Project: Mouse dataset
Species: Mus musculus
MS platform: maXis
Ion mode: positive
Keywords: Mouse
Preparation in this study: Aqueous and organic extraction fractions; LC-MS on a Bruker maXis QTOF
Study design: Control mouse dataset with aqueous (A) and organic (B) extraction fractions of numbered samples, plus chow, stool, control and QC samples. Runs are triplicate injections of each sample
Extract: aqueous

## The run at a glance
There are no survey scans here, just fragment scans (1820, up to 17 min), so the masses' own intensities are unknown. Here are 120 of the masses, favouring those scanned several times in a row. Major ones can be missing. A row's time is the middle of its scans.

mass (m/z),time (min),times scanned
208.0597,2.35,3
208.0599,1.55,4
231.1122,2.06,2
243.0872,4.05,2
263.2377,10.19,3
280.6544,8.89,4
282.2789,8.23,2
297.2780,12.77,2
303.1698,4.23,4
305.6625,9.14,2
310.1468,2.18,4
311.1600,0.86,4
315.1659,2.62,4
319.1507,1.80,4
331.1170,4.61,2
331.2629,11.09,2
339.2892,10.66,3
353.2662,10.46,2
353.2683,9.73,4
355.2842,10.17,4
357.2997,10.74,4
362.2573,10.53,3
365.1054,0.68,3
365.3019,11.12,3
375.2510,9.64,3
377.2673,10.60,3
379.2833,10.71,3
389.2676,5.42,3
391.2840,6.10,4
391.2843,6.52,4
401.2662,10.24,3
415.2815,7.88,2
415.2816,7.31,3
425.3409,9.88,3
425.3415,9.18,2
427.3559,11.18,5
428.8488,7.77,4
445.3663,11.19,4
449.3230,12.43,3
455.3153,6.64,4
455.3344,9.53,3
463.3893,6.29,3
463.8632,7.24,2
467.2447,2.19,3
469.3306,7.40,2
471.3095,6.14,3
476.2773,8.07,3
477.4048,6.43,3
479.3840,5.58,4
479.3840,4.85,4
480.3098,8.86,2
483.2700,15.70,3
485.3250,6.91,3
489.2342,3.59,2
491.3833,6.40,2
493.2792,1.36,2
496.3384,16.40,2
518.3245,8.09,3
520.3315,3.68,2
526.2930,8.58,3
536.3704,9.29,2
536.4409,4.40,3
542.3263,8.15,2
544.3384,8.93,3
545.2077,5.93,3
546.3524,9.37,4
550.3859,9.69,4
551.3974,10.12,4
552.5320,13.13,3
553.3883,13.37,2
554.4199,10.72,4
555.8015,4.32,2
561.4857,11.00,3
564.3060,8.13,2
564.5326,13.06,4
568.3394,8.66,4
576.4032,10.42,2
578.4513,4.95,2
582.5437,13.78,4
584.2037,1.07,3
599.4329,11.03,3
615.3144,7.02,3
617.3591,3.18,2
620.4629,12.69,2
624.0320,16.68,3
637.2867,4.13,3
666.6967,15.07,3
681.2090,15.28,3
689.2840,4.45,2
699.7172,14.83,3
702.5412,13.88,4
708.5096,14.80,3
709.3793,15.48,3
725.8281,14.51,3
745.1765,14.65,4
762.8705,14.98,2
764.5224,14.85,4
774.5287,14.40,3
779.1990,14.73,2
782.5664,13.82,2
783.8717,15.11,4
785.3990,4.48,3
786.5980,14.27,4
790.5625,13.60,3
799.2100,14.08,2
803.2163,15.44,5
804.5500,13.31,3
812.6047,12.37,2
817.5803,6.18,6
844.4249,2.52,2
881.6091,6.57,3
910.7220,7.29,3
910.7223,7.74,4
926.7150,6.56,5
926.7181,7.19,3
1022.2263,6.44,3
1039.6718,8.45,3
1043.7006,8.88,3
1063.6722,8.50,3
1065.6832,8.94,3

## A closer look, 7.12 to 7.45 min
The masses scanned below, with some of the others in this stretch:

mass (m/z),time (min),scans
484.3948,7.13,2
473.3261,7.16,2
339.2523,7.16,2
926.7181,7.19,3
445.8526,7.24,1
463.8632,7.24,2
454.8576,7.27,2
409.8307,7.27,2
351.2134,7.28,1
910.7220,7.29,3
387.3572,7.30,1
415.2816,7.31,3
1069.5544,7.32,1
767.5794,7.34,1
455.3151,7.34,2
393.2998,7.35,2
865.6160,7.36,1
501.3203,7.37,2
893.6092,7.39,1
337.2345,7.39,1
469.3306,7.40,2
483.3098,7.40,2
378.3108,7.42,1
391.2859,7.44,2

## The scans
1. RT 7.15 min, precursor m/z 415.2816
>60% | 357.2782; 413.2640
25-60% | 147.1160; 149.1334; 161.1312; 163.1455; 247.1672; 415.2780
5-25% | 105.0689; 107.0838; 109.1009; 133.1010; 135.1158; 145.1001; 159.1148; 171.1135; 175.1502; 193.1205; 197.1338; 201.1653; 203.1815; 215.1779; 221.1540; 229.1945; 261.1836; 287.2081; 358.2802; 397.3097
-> Ion formula C24H40NaO4+; adduct and structure open. Estimated probability 1.00. Likely class: Steroids and steroid derivatives.
Assigned peaks:
- 415.2780 = C24H40NaO4+ precursor
- 357.2782 = C24H37O2+
- 261.1836 = C17H25O2+
- 229.1945 = C17H25+
- 221.1540 = C14H21O2+
- 215.1779 = C16H23+
- 193.1205 = C12H17O2+
- 161.1312 = C12H17+
- 147.1160 = C11H15+
- 145.1001 = C11H13+
- 135.1158 = C10H15+
- 133.1010 = C10H13+
- 109.1009 = C8H13+
- 105.0689 = C8H9+

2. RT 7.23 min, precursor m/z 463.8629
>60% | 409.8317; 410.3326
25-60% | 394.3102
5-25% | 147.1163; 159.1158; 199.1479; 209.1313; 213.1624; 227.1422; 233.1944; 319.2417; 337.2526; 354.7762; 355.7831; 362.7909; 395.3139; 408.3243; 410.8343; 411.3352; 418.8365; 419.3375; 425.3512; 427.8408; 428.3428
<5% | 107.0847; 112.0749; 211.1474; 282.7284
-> Losses from the precursor: 3 H2O to 409.8317. Small ions: 159.1158 C12H15+, 147.1163 C11H15+. No formula scored well. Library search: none.

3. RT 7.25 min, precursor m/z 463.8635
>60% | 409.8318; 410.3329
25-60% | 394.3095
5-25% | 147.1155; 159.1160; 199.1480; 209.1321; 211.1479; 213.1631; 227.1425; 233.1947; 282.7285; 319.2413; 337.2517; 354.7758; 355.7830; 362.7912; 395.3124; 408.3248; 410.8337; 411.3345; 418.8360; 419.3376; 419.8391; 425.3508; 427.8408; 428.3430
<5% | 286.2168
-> Losses from the precursor: 3 H2O to 409.8318. Small ions: 159.1160 C12H15+, 147.1155 C11H15+. No formula scored well. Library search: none.

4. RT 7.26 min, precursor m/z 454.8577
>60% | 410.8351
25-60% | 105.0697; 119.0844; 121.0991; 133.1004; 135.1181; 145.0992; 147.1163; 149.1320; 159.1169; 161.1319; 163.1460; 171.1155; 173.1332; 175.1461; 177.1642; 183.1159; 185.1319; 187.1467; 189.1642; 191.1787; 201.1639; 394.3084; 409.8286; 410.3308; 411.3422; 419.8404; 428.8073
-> Small ions: 171.1155 C13H15+, 161.1319 C12H17+, 159.1169 C12H15+, 149.1320 C11H17+, 147.1163 C11H15+, 133.1004 C10H13+, 119.0844 C9H11+, 105.0697 C8H9+. No formula scored well. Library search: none.

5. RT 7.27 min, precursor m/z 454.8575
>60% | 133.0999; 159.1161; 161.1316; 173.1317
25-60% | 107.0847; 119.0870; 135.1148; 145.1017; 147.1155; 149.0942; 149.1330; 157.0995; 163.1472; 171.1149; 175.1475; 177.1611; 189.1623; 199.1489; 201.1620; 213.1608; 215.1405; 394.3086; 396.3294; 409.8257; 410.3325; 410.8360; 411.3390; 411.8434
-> Small ions: 173.1317 C13H17+, 163.1472 C12H19+, 161.1316 C12H17+, 159.1161 C12H15+, 147.1155 C11H15+, 133.0999 C10H13+, 107.0847 C8H11+. No formula scored well. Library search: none.

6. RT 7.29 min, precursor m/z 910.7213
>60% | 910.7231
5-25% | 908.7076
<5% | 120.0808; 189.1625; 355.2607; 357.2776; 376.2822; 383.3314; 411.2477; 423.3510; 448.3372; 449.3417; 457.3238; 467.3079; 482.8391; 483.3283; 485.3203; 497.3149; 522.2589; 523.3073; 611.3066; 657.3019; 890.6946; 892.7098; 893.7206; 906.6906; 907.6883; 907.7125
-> Losses from the precursor: H2O to 892.7098. Small ions: 120.0808 C8H10N+. No formula scored well. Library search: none.

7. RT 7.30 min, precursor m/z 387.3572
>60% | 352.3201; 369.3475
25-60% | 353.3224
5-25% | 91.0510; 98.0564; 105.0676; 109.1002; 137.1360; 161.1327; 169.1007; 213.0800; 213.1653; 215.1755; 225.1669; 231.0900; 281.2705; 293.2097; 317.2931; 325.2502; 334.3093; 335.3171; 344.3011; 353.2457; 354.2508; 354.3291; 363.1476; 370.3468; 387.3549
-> Ion formula probably C22H47N2O3+. Estimated probability 0.79.
Assigned peaks:
- 387.3549 = C22H47N2O3+ precursor
- 369.3475 = C22H45N2O2+ (loss of H2O)
- 352.3201 = C22H42NO2+ (loss of H2O + NH3)
- 334.3093 = C22H40NO+ (loss of 2 H2O + NH3)
- 317.2931 = C21H37N2+
- 215.1755 = C11H23N2O2+
- 161.1327 = C12H17+
- 109.1002 = C8H13+

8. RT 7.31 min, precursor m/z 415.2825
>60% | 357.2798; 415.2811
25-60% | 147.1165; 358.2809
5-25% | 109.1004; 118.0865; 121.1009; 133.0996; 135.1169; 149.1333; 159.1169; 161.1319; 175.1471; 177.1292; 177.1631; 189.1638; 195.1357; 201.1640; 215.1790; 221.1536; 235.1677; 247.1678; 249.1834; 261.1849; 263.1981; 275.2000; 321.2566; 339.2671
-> Ion formula C24H40NaO4+; adduct and structure open. Estimated probability 1.00. Likely class: Steroids and steroid derivatives.
Assigned peaks:
- 415.2811 = C24H40NaO4+ precursor
- 339.2671 = C24H35O+
- 321.2566 = C24H33+
- 275.2000 = C18H27O2+
- 261.1849 = C17H25O2+
- 249.1834 = C16H25O2+
- 247.1678 = C16H23O2+
- 235.1677 = C15H23O2+
- 221.1536 = C14H21O2+
- 215.1790 = C16H23+
- 201.1640 = C15H21+
- 195.1357 = C10H20NaO2+
- 189.1638 = C14H21+
- 177.1631 = C13H21+
- 175.1471 = C13H19+
- 161.1319 = C12H17+
- 159.1169 = C12H15+
- 147.1165 = C11H15+
- 135.1169 = C10H15+
- 133.0996 = C10H13+
- 121.1009 = C9H13+
- 109.1004 = C8H13+

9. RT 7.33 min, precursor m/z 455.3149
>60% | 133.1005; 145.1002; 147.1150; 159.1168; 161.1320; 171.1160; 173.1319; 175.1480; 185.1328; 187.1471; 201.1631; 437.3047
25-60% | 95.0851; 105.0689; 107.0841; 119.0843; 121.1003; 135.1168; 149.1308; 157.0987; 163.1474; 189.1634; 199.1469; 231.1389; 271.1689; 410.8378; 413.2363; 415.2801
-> Ion formula C29H43O4+; adduct and structure open. Estimated probability 0.99.
Assigned peaks:
- 437.3047 = C29H41O3+ (loss of H2O)
- 415.2801 = C26H39O4+ (loss of C3H4)
- 271.1689 = C18H23O2+
- 201.1631 = C15H21+
- 199.1469 = C15H19+
- 189.1634 = C14H21+
- 187.1471 = C14H19+
- 185.1328 = C14H17+
- 175.1480 = C13H19+
- 173.1319 = C13H17+
- 171.1160 = C13H15+
- 163.1474 = C12H19+
- 161.1320 = C12H17+
- 159.1168 = C12H15+
- 145.1002 = C11H13+
- 135.1168 = C10H15+
- 133.1005 = C10H13+
- 121.1003 = C9H13+
- 119.0843 = C9H11+
- 107.0841 = C8H11+
- 105.0689 = C8H9+
- 95.0851 = C7H11+

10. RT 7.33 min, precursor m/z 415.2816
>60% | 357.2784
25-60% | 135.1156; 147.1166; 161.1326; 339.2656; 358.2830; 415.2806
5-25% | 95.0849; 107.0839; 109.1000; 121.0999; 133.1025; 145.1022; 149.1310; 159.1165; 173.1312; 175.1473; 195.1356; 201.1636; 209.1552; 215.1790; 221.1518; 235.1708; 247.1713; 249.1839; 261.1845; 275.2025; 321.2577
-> Ion formula C24H40NaO4+; adduct and structure open. Estimated probability 1.00. Likely class: Steroids and steroid derivatives.
Assigned peaks:
- 415.2806 = C24H40NaO4+ precursor
- 357.2784 = C24H37O2+
- 321.2577 = C24H33+
- 261.1845 = C17H25O2+
- 249.1839 = C16H25O2+
- 221.1518 = C14H21O2+
- 215.1790 = C16H23+
- 201.1636 = C15H21+
- 195.1356 = C10H20NaO2+
- 175.1473 = C13H19+
- 173.1312 = C13H17+
- 161.1326 = C12H17+
- 159.1165 = C12H15+
- 149.1310 = C11H17+
- 147.1166 = C11H15+
- 135.1156 = C10H15+
- 121.0999 = C9H13+
- 109.1000 = C8H13+
- 95.0849 = C7H11+

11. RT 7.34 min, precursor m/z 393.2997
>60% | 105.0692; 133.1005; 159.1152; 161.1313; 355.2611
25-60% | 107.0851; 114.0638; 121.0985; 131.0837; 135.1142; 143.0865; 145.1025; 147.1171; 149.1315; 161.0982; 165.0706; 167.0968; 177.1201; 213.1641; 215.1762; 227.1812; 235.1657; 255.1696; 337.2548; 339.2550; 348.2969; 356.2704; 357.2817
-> Ion formula C24H41O4+; adduct and structure open.

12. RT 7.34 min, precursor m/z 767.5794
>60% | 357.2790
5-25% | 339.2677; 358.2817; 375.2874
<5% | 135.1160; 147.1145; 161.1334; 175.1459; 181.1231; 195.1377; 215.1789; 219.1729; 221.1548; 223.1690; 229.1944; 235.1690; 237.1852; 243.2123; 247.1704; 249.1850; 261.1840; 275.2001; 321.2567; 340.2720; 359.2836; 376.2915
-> Likely formula C48H78O7 ([M+H]+, ion C48H79O7+). Estimated probability 0.90. Likely class: Steroids and steroid derivatives.
Possible structures for C48H78O7 [M+H]+ (probability):
- CC(CCC(=O)OC1CCC2(C)C(C1)CC(O)C1C2CCC2(C)C(C(C)CCC(=O)O)CCC12)C1CCC2C3C(O)CC4CC(O)CCC4(C)C3CCC12C, p=12%
- CC(CCC(=O)OC1CCC2(C)C(CCC3C2CC(O)C2(C)C(C(C)CCC(=O)O)CCC32)C1)C1CCC2C3CCC4CC(O)CCC4(C)C3CC(O)C12C, p=8%
- CC(CCC(=O)O)C1CCC2C3C(O)CC4CC(OC(=O)CCC(C)C5CCC6C7CCC8CC(O)CCC8(C)C7CC(O)C56C)CCC4(C)C3CCC12C, p=3%
- CC(CCC(=O)OC1CCC2(C)C(C1)CC(O)C1C2CCC2(C)C(C(C)CCC(=O)O)CCC12)C1CCC2C3CC(O)C4CC(O)CCC4(C)C3CCC12C, p=3%
- CC(CCC(=O)OC1CC2CC(O)CCC2(C)C2CCC3(C)C(C(C)CCC(=O)O)CCC3C12)C1CCC2C3C(O)CC4CC(O)CCC4(C)C3CCC12C, p=3%
- something else, p=71%
Assigned peaks:
- 375.2874 = C24H39O3+
- 357.2790 = C24H37O2+
- 339.2677 = C24H35O+
- 261.1840 = C17H25O2+

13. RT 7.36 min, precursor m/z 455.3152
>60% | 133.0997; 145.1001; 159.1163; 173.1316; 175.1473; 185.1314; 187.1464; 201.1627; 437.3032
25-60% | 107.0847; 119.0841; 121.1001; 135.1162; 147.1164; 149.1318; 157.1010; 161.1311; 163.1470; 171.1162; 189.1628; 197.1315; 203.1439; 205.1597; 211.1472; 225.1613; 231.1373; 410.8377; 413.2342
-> Ion formula C29H43O4+; adduct and structure open. Estimated probability 0.99.
Assigned peaks:
- 437.3032 = C29H41O3+ (loss of H2O)
- 231.1373 = C15H19O2+
- 211.1472 = C16H19+
- 201.1627 = C15H21+
- 197.1315 = C15H17+
- 189.1628 = C14H21+
- 187.1464 = C14H19+
- 185.1314 = C14H17+
- 175.1473 = C13H19+
- 173.1316 = C13H17+
- 171.1162 = C13H15+
- 163.1470 = C12H19+
- 161.1311 = C12H17+
- 159.1163 = C12H15+
- 157.1010 = C12H13+
- 149.1318 = C11H17+
- 147.1164 = C11H15+
- 145.1001 = C11H13+
- 135.1162 = C10H15+
- 133.0997 = C10H13+
- 121.1001 = C9H13+
- 119.0841 = C9H11+
- 107.0847 = C8H11+

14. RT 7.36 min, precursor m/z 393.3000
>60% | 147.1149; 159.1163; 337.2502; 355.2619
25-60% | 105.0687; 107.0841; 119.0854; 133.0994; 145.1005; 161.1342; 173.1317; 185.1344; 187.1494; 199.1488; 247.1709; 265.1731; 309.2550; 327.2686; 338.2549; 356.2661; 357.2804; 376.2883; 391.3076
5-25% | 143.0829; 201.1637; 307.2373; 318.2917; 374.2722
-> Ion formula C24H41O4+; adduct and structure open.

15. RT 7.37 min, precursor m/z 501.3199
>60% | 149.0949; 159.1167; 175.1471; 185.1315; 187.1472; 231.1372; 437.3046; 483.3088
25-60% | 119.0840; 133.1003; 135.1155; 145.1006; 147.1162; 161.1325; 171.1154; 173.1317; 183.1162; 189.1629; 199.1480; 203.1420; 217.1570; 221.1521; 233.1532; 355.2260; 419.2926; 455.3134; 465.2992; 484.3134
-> Ion formula C30H45O6+; adduct and structure open. Estimated probability 1.00.
Assigned peaks:
- 483.3088 = C30H43O5+ (loss of H2O)
- 465.2992 = C30H41O4+ (loss of 2 H2O)
- 455.3134 = C29H43O4+ (loss of CH2O2)
- 437.3046 = C29H41O3+ (loss of CH2O2 + H2O)
- 419.2926 = C29H39O2+
- 355.2260 = C23H31O3+
- 233.1532 = C15H21O2+
- 231.1372 = C15H19O2+
- 221.1521 = C14H21O2+
- 217.1570 = C15H21O+
- 203.1420 = C14H19O+
- 199.1480 = C15H19+
- 189.1629 = C14H21+
- 187.1472 = C14H19+
- 185.1315 = C14H17+
- 183.1162 = C14H15+
- 175.1471 = C13H19+
- 173.1317 = C13H17+
- 171.1154 = C13H15+
- 161.1325 = C12H17+
- 159.1167 = C12H15+
- 149.0949 = C10H13O+
- 147.1162 = C11H15+
- 145.1006 = C11H13+
- 135.1155 = C10H15+
- 133.1003 = C10H13+

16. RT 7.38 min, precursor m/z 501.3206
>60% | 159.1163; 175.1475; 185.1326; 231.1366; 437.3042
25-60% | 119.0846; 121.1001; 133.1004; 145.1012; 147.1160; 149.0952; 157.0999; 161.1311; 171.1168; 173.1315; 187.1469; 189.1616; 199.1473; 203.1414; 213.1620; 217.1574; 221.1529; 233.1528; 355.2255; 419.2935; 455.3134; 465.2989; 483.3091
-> Ion formula C30H45O6+; adduct and structure open. Estimated probability 1.00.
Assigned peaks:
- 483.3091 = C30H43O5+ (loss of H2O)
- 465.2989 = C30H41O4+ (loss of 2 H2O)
- 455.3134 = C29H43O4+ (loss of CH2O2)
- 437.3042 = C29H41O3+ (loss of CH2O2 + H2O)
- 419.2935 = C29H39O2+
- 355.2255 = C23H31O3+
- 233.1528 = C15H21O2+
- 231.1366 = C15H19O2+
- 221.1529 = C14H21O2+
- 217.1574 = C15H21O+
- 213.1620 = C16H21+
- 203.1414 = C14H19O+
- 199.1473 = C15H19+
- 187.1469 = C14H19+
- 185.1326 = C14H17+
- 175.1475 = C13H19+
- 173.1315 = C13H17+
- 171.1168 = C13H15+
- 161.1311 = C12H17+
- 159.1163 = C12H15+
- 157.0999 = C12H13+
- 149.0952 = C10H13O+
- 147.1160 = C11H15+
- 145.1012 = C11H13+
- 133.1004 = C10H13+
- 121.1001 = C9H13+
- 119.0846 = C9H11+

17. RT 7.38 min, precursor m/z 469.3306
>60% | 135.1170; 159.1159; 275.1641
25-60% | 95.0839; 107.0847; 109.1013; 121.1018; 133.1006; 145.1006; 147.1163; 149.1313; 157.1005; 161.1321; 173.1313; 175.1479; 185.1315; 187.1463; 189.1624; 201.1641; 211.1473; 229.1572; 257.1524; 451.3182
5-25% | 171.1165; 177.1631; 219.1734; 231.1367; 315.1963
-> Ion formula C30H45O4+; adduct and structure open. Estimated probability 1.00. Likely class: Prenol lipids.
Assigned peaks:
- 451.3182 = C30H43O3+ (loss of H2O)
- 275.1641 = C17H23O3+
- 257.1524 = C17H21O2+
- 231.1367 = C15H19O2+
- 229.1572 = C16H21O+
- 219.1734 = C15H23O+
- 211.1473 = C16H19+
- 201.1641 = C15H21+
- 189.1624 = C14H21+
- 187.1463 = C14H19+
- 185.1315 = C14H17+
- 177.1631 = C13H21+
- 175.1479 = C13H19+
- 173.1313 = C13H17+
- 171.1165 = C13H15+
- 161.1321 = C12H17+
- 159.1159 = C12H15+
- 157.1005 = C12H13+
- 149.1313 = C11H17+
- 147.1163 = C11H15+
- 145.1006 = C11H13+
- 135.1170 = C10H15+
- 133.1006 = C10H13+
- 109.1013 = C8H13+
- 107.0847 = C8H11+

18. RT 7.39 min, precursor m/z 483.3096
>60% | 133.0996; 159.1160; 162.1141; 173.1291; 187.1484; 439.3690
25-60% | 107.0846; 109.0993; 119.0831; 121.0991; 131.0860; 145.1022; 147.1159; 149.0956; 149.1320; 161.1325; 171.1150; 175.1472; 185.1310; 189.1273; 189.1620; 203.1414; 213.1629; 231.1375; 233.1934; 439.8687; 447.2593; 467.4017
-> Ion formula C30H43O5+; adduct and structure open. This ion alone may not settle the call.

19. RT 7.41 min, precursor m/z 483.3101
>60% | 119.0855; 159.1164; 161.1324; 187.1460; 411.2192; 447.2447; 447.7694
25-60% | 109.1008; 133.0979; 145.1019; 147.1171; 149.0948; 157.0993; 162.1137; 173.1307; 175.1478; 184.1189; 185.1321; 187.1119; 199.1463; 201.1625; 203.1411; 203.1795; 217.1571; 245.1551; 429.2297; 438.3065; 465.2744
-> Ion formula C30H43O5+; adduct and structure open. This ion alone may not settle the call.

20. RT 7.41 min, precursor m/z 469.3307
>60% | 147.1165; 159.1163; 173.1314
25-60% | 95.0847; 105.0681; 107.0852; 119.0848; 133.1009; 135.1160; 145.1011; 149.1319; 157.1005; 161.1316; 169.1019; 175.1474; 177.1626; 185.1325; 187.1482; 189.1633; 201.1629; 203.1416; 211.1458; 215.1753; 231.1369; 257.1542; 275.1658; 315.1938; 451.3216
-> Ion formula C30H45O4+; adduct and structure open. Estimated probability 1.00. Likely class: Prenol lipids.
Assigned peaks:
- 315.1938 = C20H27O3+
- 231.1369 = C15H19O2+
- 203.1416 = C14H19O+
- 201.1629 = C15H21+
- 189.1633 = C14H21+
- 187.1482 = C14H19+
- 185.1325 = C14H17+
- 177.1626 = C13H21+
- 175.1474 = C13H19+
- 173.1314 = C13H17+
- 161.1316 = C12H17+
- 159.1163 = C12H15+
- 157.1005 = C12H13+
- 149.1319 = C11H17+
- 147.1165 = C11H15+
- 145.1011 = C11H13+
- 135.1160 = C10H15+
- 133.1009 = C10H13+
- 119.0848 = C9H11+
- 107.0852 = C8H11+
- 95.0847 = C7H11+

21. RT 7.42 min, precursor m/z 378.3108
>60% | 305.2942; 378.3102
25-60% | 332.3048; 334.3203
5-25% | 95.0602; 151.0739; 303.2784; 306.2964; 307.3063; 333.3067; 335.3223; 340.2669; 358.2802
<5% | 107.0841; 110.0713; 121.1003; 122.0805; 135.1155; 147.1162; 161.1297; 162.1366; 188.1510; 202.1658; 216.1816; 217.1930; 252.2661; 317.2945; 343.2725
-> Likely formula C22H39N3O2 ([M+H]+, ion C22H40N3O2+). Estimated probability 0.93. Likely class: Carboxylic acids and derivatives.
Possible structures for C22H39N3O2 [M+H]+ (probability):
- CCCCCCCCCCCCCCCC1NC(C(=O)O)Cc2[nH]cnc21 (in silico), p=19%
- something else, p=81%
Assigned peaks:
- 378.3102 = C22H40N3O2+ precursor
- 334.3203 = C21H40N3+ (loss of CO2)
- 332.3048 = C21H38N3+ (loss of CH2O2)
- 317.2945 = C21H37N2+ (loss of CH3NO2)
- 305.2942 = C20H37N2+ (loss of C2H3NO2)
- 303.2784 = C20H35N2+ (loss of C2H5NO2)
- 151.0739 = C9H11O2+
- 135.1155 = C10H15+
- 95.0602 = C5H7N2+

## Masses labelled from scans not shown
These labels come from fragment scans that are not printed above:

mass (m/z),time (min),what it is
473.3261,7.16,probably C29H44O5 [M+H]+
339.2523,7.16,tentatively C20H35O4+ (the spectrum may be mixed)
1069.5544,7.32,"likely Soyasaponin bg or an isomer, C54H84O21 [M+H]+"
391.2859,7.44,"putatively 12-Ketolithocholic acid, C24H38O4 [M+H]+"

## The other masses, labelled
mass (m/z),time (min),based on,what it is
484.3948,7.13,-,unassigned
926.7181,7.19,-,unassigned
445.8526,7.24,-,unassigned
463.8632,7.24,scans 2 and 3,unassigned
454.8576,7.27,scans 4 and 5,unassigned
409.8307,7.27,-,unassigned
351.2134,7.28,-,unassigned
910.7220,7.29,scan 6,unassigned
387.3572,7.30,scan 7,tentatively C22H47N2O3+
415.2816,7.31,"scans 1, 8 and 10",C24H40NaO4+
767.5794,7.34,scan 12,probably C48H78O7 [M+H]+
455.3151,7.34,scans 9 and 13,C29H43O4+
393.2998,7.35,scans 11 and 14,probably C24H41O4+
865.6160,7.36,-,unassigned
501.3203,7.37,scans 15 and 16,C30H45O6+
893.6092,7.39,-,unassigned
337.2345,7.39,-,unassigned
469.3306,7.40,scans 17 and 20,C30H45O4+
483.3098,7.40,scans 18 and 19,probably C30H43O5+
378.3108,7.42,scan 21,probably C22H39N3O2 [M+H]+